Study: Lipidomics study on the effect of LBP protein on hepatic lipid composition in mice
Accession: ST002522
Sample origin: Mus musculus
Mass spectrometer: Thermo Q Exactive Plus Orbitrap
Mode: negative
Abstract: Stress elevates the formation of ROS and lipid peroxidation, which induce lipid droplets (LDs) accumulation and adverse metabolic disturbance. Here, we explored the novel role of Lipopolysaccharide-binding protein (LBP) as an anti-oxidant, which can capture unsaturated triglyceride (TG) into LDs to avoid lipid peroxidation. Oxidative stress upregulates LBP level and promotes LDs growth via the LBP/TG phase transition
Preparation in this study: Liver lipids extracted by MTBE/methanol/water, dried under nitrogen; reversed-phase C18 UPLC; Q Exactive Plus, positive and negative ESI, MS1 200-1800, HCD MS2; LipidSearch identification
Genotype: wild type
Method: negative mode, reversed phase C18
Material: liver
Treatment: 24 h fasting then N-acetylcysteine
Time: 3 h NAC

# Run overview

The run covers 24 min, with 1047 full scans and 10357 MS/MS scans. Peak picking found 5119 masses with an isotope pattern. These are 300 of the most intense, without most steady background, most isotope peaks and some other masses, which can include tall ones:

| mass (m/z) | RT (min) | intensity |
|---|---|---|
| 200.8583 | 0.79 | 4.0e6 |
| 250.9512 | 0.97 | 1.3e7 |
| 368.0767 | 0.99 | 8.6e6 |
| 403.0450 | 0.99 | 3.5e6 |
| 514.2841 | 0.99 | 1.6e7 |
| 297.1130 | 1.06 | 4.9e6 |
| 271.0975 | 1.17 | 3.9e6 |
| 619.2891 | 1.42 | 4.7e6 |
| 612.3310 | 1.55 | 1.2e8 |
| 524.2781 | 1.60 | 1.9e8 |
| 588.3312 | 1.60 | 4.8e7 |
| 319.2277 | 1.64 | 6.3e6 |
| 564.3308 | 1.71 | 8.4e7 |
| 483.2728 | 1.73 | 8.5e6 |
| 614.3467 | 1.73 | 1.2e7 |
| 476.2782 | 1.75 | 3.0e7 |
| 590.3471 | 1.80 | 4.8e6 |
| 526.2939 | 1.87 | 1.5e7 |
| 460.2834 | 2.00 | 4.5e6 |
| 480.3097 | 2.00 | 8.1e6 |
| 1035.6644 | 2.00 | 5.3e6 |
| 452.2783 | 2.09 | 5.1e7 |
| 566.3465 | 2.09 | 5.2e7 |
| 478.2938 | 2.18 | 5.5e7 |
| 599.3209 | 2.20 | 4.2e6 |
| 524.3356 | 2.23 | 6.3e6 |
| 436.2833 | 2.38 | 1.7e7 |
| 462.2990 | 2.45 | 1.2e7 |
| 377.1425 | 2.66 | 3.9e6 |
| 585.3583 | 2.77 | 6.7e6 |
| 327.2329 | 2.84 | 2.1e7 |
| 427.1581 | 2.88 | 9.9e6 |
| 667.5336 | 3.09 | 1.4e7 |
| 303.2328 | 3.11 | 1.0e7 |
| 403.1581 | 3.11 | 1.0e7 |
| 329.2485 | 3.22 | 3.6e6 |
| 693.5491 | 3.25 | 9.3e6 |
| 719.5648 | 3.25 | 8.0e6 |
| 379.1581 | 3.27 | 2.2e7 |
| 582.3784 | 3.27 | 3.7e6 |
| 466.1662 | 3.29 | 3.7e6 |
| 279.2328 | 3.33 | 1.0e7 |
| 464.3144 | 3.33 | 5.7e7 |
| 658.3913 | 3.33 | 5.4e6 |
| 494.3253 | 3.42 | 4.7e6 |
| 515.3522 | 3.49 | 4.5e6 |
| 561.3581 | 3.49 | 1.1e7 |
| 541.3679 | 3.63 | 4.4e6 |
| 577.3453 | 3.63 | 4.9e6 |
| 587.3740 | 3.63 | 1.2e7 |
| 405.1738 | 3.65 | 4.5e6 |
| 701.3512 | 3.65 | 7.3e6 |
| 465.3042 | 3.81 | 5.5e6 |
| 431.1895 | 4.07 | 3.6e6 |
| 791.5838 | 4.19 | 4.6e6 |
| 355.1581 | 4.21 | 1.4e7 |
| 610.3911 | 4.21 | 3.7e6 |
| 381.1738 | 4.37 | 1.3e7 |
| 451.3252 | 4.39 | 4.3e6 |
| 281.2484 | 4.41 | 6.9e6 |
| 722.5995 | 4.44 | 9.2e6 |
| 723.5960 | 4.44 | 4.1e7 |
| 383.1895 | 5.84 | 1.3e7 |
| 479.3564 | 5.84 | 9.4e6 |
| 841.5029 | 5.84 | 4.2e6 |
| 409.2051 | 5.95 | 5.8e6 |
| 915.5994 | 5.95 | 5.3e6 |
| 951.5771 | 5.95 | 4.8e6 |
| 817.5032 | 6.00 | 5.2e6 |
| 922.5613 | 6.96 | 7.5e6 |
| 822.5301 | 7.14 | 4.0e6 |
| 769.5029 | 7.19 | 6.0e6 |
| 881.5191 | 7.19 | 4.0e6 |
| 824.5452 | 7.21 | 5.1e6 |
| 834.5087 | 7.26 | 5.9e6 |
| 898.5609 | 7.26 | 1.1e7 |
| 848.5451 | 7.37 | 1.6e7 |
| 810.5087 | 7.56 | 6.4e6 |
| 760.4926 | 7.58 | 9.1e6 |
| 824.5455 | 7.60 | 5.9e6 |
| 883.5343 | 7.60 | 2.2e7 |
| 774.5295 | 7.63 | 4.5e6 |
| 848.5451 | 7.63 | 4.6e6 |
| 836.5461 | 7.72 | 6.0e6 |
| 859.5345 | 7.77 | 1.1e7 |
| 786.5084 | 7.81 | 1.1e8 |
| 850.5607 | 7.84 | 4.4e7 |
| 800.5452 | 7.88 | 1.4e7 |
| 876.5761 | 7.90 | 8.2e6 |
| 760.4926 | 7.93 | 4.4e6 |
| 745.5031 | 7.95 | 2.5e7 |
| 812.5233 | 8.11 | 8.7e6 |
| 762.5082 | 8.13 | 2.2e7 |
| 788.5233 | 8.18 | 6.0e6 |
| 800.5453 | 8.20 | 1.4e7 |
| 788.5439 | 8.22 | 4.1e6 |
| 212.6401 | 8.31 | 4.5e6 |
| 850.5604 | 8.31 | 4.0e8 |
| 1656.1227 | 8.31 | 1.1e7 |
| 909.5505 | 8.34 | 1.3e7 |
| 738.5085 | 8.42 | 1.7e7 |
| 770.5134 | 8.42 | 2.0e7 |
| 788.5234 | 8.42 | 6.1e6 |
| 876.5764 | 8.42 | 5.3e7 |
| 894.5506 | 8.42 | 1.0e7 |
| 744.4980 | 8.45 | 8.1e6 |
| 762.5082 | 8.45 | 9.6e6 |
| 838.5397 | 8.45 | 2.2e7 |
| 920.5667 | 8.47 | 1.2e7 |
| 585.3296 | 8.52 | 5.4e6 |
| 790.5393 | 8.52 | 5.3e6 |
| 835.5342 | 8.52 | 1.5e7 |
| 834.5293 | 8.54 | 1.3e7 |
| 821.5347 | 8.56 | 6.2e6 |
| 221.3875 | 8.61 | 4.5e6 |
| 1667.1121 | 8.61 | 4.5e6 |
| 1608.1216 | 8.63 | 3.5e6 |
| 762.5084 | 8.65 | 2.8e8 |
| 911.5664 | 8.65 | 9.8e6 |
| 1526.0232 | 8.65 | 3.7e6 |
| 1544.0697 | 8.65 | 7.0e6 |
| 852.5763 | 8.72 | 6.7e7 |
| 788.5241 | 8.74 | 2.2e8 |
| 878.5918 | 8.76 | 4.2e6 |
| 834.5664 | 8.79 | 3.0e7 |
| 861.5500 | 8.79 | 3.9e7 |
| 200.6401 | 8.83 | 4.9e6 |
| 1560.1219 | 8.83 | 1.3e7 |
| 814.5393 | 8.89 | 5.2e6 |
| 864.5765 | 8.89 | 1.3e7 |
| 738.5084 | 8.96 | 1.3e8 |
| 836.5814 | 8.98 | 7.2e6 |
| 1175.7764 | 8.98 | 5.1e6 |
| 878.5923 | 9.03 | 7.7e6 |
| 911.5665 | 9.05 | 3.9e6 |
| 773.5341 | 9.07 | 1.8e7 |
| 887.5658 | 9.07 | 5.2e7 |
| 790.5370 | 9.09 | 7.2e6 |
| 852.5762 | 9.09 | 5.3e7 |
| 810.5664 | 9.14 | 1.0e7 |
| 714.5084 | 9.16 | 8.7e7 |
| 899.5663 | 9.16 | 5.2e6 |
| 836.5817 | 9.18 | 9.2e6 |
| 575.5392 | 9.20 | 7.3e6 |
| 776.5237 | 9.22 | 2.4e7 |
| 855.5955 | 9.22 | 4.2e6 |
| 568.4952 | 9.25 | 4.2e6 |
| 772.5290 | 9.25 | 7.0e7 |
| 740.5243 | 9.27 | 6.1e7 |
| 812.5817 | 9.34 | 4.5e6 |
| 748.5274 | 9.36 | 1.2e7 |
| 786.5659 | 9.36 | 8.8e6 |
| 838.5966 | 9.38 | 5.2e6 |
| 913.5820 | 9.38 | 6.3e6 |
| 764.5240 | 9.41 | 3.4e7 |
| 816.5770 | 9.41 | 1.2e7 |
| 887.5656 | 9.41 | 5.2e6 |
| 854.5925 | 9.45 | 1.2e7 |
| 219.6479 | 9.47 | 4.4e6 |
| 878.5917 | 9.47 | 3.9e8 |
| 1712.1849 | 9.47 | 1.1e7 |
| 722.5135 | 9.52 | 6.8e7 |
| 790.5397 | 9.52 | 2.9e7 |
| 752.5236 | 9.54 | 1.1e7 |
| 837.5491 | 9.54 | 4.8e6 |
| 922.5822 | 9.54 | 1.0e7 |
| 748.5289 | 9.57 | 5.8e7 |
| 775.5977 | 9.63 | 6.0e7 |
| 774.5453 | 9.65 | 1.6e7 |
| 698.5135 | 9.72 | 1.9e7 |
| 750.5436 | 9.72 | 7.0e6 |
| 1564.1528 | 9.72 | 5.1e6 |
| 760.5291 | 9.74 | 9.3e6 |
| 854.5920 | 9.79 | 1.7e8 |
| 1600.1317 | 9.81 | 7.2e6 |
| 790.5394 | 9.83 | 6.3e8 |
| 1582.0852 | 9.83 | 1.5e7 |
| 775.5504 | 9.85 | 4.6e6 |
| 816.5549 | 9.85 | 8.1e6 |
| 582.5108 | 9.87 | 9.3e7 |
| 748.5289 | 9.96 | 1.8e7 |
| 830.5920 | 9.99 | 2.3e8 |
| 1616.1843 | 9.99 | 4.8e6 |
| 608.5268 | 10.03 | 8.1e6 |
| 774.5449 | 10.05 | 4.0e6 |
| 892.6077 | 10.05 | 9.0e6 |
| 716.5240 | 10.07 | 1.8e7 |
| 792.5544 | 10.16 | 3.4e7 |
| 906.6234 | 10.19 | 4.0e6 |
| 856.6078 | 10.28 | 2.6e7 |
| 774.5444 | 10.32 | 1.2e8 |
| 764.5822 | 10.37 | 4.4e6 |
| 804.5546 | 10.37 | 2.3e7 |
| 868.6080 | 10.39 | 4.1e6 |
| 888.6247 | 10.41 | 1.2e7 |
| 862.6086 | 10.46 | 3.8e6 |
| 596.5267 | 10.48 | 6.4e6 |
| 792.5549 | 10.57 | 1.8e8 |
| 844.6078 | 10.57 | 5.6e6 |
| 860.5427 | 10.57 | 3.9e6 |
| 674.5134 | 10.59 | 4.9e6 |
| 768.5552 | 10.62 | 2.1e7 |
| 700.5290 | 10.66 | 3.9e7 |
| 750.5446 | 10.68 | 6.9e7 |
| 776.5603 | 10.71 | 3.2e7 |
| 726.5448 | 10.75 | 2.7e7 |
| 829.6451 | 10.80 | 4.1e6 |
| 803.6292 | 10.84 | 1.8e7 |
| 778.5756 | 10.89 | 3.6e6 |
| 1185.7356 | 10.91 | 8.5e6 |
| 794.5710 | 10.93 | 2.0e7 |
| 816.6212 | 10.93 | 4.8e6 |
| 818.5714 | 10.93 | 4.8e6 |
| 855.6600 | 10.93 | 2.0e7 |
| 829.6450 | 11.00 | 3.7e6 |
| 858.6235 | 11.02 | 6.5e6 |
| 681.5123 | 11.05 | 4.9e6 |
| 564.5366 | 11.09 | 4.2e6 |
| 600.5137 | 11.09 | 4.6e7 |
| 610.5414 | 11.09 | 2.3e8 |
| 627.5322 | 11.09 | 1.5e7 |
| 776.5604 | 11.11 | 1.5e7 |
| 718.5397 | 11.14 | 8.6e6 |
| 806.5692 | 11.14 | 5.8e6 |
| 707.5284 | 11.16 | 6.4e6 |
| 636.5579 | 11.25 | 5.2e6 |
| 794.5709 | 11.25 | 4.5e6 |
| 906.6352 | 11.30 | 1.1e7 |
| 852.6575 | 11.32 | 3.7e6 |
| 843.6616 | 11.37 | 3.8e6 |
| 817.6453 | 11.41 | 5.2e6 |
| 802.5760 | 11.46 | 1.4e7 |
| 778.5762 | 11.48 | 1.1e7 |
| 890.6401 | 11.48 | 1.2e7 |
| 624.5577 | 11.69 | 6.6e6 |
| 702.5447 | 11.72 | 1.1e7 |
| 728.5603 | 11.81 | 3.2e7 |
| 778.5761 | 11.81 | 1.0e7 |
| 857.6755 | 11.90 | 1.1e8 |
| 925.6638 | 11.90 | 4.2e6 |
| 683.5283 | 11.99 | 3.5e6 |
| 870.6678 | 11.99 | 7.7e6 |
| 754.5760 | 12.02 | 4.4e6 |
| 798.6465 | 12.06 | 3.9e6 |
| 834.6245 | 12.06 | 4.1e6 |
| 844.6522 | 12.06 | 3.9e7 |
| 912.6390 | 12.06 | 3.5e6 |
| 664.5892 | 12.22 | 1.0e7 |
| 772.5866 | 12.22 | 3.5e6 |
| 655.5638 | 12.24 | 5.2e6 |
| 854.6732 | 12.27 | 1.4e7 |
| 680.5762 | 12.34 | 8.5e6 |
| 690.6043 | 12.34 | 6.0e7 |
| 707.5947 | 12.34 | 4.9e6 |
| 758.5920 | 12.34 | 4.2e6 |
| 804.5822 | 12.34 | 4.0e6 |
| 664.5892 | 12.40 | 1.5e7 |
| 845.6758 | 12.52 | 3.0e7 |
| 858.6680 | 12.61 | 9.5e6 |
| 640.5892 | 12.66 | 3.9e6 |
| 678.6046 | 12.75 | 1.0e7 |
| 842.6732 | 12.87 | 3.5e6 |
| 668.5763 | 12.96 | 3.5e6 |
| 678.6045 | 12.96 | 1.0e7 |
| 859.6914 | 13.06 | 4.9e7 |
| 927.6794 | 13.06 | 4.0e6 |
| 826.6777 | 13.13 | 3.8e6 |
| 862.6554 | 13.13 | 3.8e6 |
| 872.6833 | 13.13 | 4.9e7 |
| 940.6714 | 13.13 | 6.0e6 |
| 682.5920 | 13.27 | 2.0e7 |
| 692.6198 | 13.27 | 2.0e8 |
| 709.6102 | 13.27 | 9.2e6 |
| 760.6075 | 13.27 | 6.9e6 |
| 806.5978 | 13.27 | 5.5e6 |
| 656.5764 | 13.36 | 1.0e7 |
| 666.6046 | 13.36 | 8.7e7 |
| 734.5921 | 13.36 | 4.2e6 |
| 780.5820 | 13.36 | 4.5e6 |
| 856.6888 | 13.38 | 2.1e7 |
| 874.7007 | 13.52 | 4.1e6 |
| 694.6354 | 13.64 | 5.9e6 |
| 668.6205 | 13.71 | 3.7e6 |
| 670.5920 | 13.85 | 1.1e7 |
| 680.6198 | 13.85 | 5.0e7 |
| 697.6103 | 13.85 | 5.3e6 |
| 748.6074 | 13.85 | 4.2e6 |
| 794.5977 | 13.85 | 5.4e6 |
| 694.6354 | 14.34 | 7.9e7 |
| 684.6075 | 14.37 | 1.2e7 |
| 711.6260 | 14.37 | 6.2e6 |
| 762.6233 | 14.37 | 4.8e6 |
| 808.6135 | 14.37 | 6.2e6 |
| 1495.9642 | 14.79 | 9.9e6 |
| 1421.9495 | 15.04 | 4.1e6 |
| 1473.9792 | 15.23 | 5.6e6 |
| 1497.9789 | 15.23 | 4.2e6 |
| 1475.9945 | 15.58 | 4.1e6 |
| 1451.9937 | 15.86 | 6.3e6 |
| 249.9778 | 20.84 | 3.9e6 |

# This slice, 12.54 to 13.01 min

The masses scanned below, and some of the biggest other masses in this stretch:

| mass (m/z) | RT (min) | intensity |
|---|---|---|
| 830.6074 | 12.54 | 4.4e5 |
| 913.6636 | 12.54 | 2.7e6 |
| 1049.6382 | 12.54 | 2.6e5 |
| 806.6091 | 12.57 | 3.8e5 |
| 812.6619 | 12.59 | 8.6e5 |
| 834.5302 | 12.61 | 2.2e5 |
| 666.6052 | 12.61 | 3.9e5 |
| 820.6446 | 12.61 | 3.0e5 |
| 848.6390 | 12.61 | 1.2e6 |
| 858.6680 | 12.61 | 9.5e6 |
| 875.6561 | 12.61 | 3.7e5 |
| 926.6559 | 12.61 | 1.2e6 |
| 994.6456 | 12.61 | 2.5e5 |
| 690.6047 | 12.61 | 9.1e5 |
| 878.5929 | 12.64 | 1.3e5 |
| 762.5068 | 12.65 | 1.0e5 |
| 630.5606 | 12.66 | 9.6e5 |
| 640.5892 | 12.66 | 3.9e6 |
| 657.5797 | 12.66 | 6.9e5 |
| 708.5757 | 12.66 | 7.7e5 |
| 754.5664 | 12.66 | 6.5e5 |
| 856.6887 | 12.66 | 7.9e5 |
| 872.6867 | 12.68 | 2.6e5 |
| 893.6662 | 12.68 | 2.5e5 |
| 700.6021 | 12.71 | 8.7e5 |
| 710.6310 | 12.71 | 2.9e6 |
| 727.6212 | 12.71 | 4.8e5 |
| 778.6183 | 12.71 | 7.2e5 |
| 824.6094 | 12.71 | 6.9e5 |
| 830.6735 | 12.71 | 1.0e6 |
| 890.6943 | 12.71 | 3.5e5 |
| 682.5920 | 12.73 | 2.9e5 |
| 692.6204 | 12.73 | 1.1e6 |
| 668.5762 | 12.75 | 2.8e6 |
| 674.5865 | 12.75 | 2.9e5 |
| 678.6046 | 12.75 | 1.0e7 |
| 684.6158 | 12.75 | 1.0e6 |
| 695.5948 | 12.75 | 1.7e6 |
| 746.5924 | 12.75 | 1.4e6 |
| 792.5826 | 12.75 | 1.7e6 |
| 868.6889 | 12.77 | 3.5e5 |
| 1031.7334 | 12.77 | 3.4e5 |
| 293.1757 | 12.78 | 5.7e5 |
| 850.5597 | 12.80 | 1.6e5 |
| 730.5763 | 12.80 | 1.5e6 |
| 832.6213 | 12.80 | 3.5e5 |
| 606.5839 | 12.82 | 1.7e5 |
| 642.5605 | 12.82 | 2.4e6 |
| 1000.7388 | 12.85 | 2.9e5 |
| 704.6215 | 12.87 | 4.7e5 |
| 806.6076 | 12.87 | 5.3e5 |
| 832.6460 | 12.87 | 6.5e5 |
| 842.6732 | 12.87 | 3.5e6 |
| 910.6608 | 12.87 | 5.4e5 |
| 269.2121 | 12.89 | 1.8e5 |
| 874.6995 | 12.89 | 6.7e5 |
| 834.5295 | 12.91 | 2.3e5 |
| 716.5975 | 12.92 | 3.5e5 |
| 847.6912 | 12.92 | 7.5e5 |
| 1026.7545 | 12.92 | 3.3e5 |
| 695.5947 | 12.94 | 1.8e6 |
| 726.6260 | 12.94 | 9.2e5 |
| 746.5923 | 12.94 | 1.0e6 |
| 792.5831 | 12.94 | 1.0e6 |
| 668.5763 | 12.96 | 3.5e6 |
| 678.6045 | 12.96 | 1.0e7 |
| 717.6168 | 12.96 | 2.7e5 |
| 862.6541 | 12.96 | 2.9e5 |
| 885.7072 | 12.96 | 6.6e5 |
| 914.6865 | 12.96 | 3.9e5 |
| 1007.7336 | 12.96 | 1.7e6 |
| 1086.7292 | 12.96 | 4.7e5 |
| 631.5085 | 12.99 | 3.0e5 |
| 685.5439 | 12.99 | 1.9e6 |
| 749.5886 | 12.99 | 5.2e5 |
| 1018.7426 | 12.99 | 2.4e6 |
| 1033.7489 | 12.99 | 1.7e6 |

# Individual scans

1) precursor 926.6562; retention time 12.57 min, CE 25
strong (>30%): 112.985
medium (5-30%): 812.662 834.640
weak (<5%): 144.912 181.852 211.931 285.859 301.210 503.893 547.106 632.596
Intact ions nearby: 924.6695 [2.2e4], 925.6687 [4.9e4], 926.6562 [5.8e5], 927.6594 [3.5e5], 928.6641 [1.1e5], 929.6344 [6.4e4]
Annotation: Tentatively the lipid HexCer 41:1;O3 (C47H91NO9, [M+CF3COO]-). This ion alone may not settle the call.

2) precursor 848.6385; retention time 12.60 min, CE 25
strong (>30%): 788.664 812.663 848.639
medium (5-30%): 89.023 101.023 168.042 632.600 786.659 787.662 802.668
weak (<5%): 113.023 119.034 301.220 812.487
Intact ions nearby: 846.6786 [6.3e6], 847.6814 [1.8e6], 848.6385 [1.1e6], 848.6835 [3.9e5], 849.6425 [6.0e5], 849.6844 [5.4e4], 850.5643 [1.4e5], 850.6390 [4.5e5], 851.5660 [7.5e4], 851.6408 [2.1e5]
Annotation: Comes out with scan 1, and the two masses fit one molecule, C47H91NO9, as [M+CF3COO]- there and [M+Cl]- here. Likely the lipid HexCer 41:1;O3 (C47H91NO9, [M+Cl]-). This ion alone may not settle the call.

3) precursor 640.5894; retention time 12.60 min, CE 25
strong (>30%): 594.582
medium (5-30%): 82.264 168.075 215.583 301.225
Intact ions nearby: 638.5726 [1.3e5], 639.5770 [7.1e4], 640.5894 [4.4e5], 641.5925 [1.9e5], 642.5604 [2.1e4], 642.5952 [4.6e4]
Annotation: Precursor loses CH2O2 to 594.582. The ion is C39H78NO5-. Class: Sphingolipids.

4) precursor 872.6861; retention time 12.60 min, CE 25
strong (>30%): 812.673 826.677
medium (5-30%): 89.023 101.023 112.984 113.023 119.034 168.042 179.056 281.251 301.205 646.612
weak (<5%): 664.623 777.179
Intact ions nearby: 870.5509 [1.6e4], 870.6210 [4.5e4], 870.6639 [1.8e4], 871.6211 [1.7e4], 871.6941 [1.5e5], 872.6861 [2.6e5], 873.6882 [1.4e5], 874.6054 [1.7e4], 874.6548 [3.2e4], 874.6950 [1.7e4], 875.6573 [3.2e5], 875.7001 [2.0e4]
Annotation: No formula scored well. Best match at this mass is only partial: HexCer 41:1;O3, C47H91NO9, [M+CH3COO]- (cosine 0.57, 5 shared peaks).

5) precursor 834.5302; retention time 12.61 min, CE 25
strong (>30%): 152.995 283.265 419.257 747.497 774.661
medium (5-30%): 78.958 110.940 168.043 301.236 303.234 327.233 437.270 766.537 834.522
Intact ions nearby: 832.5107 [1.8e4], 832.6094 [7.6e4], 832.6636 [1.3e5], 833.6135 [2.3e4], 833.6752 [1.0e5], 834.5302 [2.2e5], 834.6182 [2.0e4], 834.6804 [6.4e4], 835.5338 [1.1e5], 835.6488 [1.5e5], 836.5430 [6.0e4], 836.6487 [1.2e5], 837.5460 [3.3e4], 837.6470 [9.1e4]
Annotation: Lipid: PS 18:0_22:6 (C46H78NO10P, [M-H]-).

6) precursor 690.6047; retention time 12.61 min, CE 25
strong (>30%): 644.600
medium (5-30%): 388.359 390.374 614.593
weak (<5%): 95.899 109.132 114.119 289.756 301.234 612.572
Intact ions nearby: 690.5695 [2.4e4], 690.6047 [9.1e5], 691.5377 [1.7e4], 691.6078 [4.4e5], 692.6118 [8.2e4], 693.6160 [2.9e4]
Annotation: The ion is C43H80NO5-.

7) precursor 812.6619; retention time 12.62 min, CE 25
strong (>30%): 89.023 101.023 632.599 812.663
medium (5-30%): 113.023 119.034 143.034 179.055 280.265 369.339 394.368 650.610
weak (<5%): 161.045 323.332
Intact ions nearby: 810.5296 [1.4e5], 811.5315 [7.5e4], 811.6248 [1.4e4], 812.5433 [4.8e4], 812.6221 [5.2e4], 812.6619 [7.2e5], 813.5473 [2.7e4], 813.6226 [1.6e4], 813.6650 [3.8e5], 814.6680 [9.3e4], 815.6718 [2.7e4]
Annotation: Appears at about the same time as scan 2, and together they fit one molecule, C47H91NO9, as [M+Cl]- there and [M-H]- here. Lipid HexCer 41:1;O3 (C47H91NO9, [M-H]-); chains and positions are not fixed.

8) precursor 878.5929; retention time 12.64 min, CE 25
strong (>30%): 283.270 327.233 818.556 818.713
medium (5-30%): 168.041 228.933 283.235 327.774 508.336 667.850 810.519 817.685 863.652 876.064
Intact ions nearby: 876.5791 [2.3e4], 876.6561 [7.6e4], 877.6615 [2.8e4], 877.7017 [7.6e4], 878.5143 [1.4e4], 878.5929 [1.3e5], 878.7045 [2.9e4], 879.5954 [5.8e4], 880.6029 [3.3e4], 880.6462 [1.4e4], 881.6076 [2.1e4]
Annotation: The ion is C49H85NO10P-. A better scan would help confirm this. Some main peaks are unassigned, so the spectrum may be mixed.

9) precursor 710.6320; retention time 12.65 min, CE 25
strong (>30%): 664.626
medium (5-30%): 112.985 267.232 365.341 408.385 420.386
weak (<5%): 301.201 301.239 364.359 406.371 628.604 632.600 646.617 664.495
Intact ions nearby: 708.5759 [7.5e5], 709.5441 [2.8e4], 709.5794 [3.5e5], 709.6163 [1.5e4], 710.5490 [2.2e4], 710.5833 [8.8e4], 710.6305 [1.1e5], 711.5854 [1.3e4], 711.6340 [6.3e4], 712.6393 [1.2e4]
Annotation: The ion is C43H84NO6-. Class: Sphingolipids.

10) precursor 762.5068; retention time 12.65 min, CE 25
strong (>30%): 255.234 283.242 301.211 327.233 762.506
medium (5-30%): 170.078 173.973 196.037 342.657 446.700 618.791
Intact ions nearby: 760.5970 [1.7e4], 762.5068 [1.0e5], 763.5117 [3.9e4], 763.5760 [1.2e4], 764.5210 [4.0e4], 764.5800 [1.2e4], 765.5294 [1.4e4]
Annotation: Level 3: PE 16:0_22:6 | C43H74NO8P | [M-H]-.

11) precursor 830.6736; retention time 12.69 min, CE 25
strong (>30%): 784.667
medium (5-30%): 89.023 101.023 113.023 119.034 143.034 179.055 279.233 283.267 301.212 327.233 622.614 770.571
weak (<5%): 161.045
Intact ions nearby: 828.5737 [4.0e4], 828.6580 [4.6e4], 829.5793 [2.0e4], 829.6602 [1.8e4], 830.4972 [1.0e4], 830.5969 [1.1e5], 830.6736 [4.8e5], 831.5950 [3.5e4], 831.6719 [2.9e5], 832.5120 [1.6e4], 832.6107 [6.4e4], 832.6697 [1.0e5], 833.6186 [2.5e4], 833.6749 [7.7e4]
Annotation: The ion is C47H92NO10-. Class: Sphingolipids.

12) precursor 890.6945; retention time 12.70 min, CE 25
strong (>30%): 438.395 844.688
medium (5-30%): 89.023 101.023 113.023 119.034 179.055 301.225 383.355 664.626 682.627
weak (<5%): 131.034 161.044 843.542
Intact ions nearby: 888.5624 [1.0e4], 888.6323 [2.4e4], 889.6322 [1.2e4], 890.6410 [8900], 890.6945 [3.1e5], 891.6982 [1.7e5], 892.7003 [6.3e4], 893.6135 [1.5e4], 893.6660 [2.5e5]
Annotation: The ion is C49H96NO12-.

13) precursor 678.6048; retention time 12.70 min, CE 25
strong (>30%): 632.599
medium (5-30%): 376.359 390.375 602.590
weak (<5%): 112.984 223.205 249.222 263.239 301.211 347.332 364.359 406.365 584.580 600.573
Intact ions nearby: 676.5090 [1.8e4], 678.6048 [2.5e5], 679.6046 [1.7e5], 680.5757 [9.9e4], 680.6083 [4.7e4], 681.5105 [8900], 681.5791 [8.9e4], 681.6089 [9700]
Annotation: The ion is C42H80NO5-. Class: Sphingolipids.

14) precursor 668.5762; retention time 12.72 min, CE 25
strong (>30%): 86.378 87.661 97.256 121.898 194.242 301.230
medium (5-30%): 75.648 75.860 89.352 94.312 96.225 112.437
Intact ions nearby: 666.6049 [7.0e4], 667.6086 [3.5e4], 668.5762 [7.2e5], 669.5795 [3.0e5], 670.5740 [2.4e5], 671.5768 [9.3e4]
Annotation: Appears at about the same time as scan 13, and together they fit one molecule, C41H79NO3, as [M+HCOO]- there and [M+Cl]- here. The ion is then C41H79ClNO3-.

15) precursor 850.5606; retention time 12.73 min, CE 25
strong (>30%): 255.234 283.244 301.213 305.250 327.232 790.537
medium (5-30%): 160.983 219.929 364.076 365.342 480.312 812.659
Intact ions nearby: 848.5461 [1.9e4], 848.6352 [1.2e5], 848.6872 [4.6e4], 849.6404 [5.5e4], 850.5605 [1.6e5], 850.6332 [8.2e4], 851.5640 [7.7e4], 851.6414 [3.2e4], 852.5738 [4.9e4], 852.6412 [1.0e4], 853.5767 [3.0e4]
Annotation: phosphatidylcholine; PC 16:0_22:6; C46H80NO8P; [M+HCOO]-.

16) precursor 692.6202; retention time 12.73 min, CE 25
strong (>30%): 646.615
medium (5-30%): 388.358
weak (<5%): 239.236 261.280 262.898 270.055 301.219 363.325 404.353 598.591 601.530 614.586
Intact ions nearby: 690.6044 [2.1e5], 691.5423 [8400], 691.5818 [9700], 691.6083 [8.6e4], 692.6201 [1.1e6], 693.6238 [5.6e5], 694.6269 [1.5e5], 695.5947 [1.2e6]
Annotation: The ion is C43H82NO5-. Class: Sphingolipids.

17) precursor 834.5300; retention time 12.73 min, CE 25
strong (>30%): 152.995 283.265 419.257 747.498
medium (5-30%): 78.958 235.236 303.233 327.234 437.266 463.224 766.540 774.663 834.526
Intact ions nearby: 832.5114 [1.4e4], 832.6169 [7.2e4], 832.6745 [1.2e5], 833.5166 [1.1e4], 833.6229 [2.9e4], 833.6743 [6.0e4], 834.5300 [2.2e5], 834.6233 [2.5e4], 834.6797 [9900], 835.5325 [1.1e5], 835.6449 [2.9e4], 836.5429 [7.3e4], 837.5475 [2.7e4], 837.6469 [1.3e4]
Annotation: The fragments point to phosphatidylserine: PS 18:0_22:6, C46H78NO10P, [M-H]-.

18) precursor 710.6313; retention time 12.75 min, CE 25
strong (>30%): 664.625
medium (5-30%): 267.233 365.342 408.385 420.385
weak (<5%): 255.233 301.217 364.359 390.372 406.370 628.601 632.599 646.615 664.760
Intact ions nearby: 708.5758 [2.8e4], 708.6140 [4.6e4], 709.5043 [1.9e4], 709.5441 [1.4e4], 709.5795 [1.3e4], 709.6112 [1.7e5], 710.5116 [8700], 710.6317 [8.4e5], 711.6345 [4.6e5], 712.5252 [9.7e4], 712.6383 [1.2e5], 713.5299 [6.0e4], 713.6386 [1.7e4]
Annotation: Fragments: 664.625 C42H82NO4-, 420.385 C27H50NO2-, 408.385 C26H50NO2-, 365.342 C24H45O2-, 267.233 C17H31O2-. The ion is C43H84NO6-. Class: Sphingolipids.

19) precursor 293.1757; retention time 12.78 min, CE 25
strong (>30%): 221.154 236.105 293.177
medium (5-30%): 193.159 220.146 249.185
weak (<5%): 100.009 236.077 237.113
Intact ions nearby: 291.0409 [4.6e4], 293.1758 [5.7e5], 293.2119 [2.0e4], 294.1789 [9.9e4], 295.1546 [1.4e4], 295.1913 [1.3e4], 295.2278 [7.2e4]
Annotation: The ion is C17H25O4-.

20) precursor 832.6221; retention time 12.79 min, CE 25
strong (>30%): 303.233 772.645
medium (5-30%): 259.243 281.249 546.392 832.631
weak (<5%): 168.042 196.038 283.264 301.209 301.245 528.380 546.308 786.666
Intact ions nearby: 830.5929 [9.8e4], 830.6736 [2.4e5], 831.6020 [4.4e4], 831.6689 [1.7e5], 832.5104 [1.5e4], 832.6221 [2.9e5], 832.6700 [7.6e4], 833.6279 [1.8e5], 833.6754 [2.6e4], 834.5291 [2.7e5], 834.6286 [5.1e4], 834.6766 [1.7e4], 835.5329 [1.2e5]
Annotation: Assigned ions: 546.392 C29H57NO6P-, 303.233 C20H31O2-, 281.249 C18H33O2-, 259.243 C19H31-. Ion C49H87NO7P-, likely [M-H]- of C49H88NO7P; structure open.

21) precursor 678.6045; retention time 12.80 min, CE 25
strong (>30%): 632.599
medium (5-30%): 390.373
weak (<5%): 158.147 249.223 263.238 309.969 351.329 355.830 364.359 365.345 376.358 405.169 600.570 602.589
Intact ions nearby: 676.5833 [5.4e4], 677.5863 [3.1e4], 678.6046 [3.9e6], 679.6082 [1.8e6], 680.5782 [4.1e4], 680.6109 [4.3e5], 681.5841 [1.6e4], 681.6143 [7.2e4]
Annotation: Appears at about the same time as scan 16, and together they fit one molecule, C41H79NO3, as [M+CH3COO]- there and [M+HCOO]- here. That would make the ion C42H80NO5-.

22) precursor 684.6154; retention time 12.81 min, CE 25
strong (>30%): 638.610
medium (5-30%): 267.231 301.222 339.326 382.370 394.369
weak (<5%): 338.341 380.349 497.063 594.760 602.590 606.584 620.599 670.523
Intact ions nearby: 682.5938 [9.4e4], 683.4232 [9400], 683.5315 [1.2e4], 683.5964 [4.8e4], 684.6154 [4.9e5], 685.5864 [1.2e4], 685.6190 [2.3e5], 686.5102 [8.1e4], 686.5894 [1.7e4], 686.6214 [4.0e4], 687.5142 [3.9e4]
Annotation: Fragments: 638.610 C40H80NO4-, 382.370 C24H48NO2-. The ion is C41H82NO6-. Class: Sphingolipids.

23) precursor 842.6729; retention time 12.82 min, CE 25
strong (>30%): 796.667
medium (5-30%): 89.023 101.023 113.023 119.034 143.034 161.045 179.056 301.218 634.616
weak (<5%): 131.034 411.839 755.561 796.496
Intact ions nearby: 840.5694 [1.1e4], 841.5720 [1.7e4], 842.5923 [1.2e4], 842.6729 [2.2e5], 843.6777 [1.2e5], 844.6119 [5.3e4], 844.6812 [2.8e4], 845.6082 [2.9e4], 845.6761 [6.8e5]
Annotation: Assigned ions: 796.667 C47H90NO8-, 101.023 C4H5O3-. The ion is C48H92NO10-.

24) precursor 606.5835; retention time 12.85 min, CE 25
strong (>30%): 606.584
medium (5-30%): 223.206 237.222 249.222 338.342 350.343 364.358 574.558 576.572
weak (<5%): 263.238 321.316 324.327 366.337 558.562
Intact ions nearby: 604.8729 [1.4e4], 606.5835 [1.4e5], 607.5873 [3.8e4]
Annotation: Ion C39H76NO3-, likely [M-H]- of C39H77NO3; structure open. Class: Sphingolipids.

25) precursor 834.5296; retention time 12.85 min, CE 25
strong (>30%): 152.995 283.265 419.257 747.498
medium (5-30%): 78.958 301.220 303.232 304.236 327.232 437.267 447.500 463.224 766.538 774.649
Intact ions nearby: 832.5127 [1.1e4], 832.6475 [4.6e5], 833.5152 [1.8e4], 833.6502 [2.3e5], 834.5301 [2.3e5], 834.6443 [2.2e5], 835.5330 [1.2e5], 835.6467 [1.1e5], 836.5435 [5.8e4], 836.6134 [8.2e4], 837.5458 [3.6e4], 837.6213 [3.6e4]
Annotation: Peaks explained: 419.257 C21H40O6P-, 283.265 C18H35O2-, 152.995 C3H6O5P-. Level 3: PS 18:0_22:6 | C46H78NO10P | [M-H]-.

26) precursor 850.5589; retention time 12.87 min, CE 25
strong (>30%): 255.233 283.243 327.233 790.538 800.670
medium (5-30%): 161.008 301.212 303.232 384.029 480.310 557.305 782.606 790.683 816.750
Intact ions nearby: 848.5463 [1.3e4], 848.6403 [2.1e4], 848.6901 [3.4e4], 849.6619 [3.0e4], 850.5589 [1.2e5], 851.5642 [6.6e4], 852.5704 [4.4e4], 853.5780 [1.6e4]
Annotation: Assigned ions: 790.538 C45H77NO8P-, 480.310 C23H47NO7P-, 327.233 C22H31O2-, 303.232 C20H31O2-, 283.243 C21H31-, 255.233 C16H31O2-. [M+HCOO]- of PC 16:0_22:6, C46H80NO8P (rule-based lipid annotation).

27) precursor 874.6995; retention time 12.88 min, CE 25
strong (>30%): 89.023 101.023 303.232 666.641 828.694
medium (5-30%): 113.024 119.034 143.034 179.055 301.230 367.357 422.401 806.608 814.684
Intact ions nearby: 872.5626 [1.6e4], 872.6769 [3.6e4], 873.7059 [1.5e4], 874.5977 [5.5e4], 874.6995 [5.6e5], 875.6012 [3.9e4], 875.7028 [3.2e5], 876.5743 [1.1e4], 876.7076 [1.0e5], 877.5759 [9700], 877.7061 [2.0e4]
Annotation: The ion is C49H96NO11-.

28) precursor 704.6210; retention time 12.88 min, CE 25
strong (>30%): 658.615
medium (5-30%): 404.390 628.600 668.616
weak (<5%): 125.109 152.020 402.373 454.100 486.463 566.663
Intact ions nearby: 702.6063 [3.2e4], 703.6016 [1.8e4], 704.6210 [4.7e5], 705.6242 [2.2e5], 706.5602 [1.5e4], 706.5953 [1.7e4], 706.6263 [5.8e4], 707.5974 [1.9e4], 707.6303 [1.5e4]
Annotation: The ion is C44H82NO5-. Class: Sphingolipids.

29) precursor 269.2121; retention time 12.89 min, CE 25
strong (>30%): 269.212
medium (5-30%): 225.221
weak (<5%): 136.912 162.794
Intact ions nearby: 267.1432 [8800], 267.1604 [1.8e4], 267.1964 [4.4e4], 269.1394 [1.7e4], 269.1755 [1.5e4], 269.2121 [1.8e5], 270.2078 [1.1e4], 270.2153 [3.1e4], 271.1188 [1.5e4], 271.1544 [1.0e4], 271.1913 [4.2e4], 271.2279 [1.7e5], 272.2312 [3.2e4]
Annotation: The ion is C16H29O3-.

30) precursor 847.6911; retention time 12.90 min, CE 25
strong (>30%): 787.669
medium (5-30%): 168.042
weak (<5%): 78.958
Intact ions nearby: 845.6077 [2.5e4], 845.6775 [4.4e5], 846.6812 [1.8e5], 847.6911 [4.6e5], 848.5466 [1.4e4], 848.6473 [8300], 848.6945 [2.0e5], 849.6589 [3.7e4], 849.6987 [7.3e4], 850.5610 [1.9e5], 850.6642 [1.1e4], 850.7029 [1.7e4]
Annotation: Assigned ions: 787.669 C45H92N2O6P-, 168.042 C4H11NO4P-. Lipid SM 41:0;O2 (C46H95N2O6P, [M+HCOO]-); chains and positions are not fixed.

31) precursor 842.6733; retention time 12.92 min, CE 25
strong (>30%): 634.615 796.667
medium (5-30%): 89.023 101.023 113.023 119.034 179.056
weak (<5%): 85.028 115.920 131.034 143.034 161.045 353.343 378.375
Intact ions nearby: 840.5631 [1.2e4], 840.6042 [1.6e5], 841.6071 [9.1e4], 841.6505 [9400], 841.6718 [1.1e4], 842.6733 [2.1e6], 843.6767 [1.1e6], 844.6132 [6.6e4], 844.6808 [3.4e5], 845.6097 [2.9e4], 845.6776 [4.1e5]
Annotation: Assigned ions: 796.667 C47H90NO8-, 634.615 C41H80NO3-. The ion is C48H92NO10-.

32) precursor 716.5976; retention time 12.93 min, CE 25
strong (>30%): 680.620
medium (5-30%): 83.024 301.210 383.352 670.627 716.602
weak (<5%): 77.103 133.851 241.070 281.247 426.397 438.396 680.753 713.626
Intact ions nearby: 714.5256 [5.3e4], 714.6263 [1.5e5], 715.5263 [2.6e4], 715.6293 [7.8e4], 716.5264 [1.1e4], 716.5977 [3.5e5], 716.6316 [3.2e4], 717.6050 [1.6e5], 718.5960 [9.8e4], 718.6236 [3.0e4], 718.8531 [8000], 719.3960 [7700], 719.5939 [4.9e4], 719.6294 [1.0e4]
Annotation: Precursor loses HCl to 680.620. Ranked ion formulas (unconfirmed): C42H83ClNO5- 0.17. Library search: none.

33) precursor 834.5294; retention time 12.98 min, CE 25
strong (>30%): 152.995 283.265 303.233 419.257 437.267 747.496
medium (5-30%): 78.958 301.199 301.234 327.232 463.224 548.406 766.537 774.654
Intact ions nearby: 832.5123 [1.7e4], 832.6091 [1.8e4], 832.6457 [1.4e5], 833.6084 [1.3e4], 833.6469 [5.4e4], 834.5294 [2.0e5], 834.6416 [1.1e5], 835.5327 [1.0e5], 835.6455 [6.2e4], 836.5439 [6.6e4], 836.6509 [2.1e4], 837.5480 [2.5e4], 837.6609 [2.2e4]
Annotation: phosphatidylserine; PS 18:0_22:6; C46H78NO10P; [M-H]-.

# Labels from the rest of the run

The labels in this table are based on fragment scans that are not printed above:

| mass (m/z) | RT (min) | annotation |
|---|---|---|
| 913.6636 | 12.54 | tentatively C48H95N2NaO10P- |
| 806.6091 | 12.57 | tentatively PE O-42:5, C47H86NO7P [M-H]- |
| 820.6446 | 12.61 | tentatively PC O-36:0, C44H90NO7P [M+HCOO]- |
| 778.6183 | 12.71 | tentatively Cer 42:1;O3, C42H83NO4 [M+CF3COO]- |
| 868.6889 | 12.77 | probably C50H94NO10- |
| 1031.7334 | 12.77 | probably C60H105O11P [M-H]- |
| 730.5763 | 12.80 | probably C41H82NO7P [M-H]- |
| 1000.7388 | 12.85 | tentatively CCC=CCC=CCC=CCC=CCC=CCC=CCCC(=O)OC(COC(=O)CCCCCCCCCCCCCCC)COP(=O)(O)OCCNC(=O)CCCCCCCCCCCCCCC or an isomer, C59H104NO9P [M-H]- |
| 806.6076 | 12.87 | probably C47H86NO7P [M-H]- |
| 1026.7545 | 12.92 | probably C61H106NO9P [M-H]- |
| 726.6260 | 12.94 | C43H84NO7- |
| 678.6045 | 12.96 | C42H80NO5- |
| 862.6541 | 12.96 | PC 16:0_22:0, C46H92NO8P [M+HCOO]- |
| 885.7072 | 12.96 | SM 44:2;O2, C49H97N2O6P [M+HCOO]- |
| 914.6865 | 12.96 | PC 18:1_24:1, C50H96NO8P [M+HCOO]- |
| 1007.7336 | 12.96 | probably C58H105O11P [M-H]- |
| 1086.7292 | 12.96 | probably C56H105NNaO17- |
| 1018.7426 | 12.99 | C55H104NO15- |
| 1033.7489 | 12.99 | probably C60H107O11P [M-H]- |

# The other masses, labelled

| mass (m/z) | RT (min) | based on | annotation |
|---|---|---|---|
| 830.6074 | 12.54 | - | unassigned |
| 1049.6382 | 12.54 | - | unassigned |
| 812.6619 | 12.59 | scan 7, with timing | probably [M-H]- of the molecule that gives 848.6390 (likely HexCer 41:1;O3) |
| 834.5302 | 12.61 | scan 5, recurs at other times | PS 18:0_22:6, C46H78NO10P [M-H]- (perhaps background, or a peak's tail) |
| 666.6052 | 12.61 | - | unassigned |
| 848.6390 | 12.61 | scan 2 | likely HexCer 41:1;O3, C47H91NO9 [M+Cl]- |
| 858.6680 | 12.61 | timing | probably [M+HCOO]- of the molecule that gives 848.6390 (likely HexCer 41:1;O3) |
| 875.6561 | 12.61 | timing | probably [M+NO3]- of the molecule that gives 848.6390 (likely HexCer 41:1;O3) |
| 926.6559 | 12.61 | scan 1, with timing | probably [M+CF3COO]- of the molecule that gives 848.6390 (likely HexCer 41:1;O3) |
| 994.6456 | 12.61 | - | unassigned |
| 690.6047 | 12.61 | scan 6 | C43H80NO5- |
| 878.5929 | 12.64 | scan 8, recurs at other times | probably C49H85NO10P- (the spectrum may be mixed) (perhaps background, or a peak's tail) |
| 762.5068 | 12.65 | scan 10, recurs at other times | PE 16:0_22:6, C43H74NO8P [M-H]- (perhaps background, or a peak's tail) |
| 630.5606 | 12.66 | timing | probably [M+Cl]- of the molecule that gives 640.5892 (C38H77NO3) |
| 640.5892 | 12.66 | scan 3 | C39H78NO5-, which with 630.5606, 657.5797 and 708.5757 fits [M+HCOO]- of C38H77NO3 |
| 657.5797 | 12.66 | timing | probably [M+NO3]- of the molecule that gives 640.5892 (C38H77NO3) |
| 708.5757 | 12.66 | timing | probably [M+HCOO+HCOONa]- of the molecule that gives 640.5892 (C38H77NO3) |
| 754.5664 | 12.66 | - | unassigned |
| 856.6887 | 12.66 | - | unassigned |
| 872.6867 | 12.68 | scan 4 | unassigned |
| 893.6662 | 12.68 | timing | probably [M+NO3]- of the molecule that gives 890.6943 (C47H93NO10) |
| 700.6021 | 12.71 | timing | probably [M+Cl]- of the molecule that gives 778.6183 (tentatively Cer 42:1;O3) |
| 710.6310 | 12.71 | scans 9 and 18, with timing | probably [M+HCOO]- of the molecule that gives 778.6183 (tentatively Cer 42:1;O3) |
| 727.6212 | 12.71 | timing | probably [M+NO3]- of the molecule that gives 778.6183 (tentatively Cer 42:1;O3) |
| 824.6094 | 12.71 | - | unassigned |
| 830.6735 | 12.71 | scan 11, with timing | probably [M-H]- of the molecule that gives 890.6943 (C47H93NO10) |
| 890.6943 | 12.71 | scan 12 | C49H96NO12-, which with 830.6735 and 893.6662 fits [M+CH3COO]- of C47H93NO10 |
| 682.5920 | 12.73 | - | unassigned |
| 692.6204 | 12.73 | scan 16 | C43H82NO5- |
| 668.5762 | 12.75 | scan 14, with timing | probably [M+Cl]- of the molecule that gives 678.6046 (C41H79NO3) |
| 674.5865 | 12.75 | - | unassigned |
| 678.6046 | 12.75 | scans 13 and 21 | C42H80NO5-, which with 668.5762, 695.5948 and 746.5924 fits [M+HCOO]- of C41H79NO3 |
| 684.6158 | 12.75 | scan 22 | C41H82NO6- |
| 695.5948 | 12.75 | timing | probably [M+NO3]- of the molecule that gives 678.6046 (C41H79NO3) |
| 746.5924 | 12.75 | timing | probably [M+HCOO+HCOONa]- of the molecule that gives 678.6046 (C41H79NO3) |
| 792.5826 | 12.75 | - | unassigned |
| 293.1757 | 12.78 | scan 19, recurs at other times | C17H25O4- (perhaps background, or a peak's tail) |
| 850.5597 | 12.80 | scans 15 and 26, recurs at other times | PC 16:0_22:6, C46H80NO8P [M+HCOO]- (perhaps background, or a peak's tail) |
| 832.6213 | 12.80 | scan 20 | probably C49H88NO7P [M-H]- |
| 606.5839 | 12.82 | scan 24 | probably C39H77NO3 [M-H]- |
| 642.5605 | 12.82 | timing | probably [M+Cl]- of the molecule that gives 606.5839 (C39H77NO3) |
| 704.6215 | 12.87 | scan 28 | C44H82NO5- |
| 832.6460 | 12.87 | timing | probably [M+Cl]- of the molecule that gives 842.6732 (C47H91NO8) |
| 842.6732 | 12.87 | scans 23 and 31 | C48H92NO10-, which with 832.6460 and 910.6608 fits [M+HCOO]- of C47H91NO8 |
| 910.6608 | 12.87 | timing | probably [M+HCOO+HCOONa]- of the molecule that gives 842.6732 (C47H91NO8) |
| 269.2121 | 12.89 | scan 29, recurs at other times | C16H29O3- (perhaps background, or a peak's tail) |
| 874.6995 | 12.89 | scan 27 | C49H96NO11- |
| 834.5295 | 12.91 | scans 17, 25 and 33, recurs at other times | PS 18:0_22:6, C46H78NO10P [M-H]- (perhaps background, or a peak's tail) |
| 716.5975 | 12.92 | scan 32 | unassigned |
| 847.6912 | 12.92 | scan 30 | SM 41:0;O2, C46H95N2O6P [M+HCOO]- |
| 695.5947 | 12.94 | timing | probably [M+NO3]- of the molecule that gives 678.6045 (C41H79NO3) |
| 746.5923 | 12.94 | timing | probably [M+HCOO+HCOONa]- of the molecule that gives 678.6045 (C41H79NO3) |
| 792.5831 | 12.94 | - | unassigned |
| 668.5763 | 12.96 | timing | probably [M+Cl]- of the molecule that gives 678.6045 (C41H79NO3) |
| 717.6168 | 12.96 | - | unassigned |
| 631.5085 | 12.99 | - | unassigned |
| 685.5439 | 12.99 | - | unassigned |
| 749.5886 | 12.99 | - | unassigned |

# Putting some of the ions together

- At 12.61 min, 5 masses probably come from one molecule, likely HexCer 41:1;O3 (C47H91NO9): 848.6390 [M+Cl]-, 812.6619 [M-H]-, 858.6680 [M+HCOO]-, 875.6561 [M+NO3]- and 926.6559 [M+CF3COO]-.
- At 12.66 min, 4 masses probably come from one molecule, C38H77NO3: 640.5892 [M+HCOO]-, 630.5606 [M+Cl]-, 657.5797 [M+NO3]- and 708.5757 [M+HCOO+HCOONa]-.
- At 12.71 min, 4 masses probably come from one molecule, tentatively Cer 42:1;O3 (C42H83NO4): 778.6183 [M+CF3COO]-, 710.6310 [M+HCOO]-, 700.6021 [M+Cl]- and 727.6212 [M+NO3]-.
- At 12.71 min, 3 masses probably come from one molecule, C47H93NO10: 890.6943 [M+CH3COO]-, 830.6735 [M-H]- and 893.6662 [M+NO3]-.
- At 12.75 min, 4 masses probably come from one molecule, C41H79NO3: 678.6046 [M+HCOO]-, 668.5762 [M+Cl]-, 695.5948 [M+NO3]- and 746.5924 [M+HCOO+HCOONa]-.
- At 12.82 min, 2 masses probably come from one molecule, C39H77NO3: 606.5839 [M-H]- and 642.5605 [M+Cl]-.
- At 12.87 min, 3 masses probably come from one molecule, C47H91NO8: 842.6732 [M+HCOO]-, 832.6460 [M+Cl]- and 910.6608 [M+HCOO+HCOONa]-.
- At 12.96 min, 4 masses probably come from one molecule, C41H79NO3: 678.6045 [M+HCOO]-, 668.5763 [M+Cl]-, 695.5947 [M+NO3]- and 746.5923 [M+HCOO+HCOONa]-.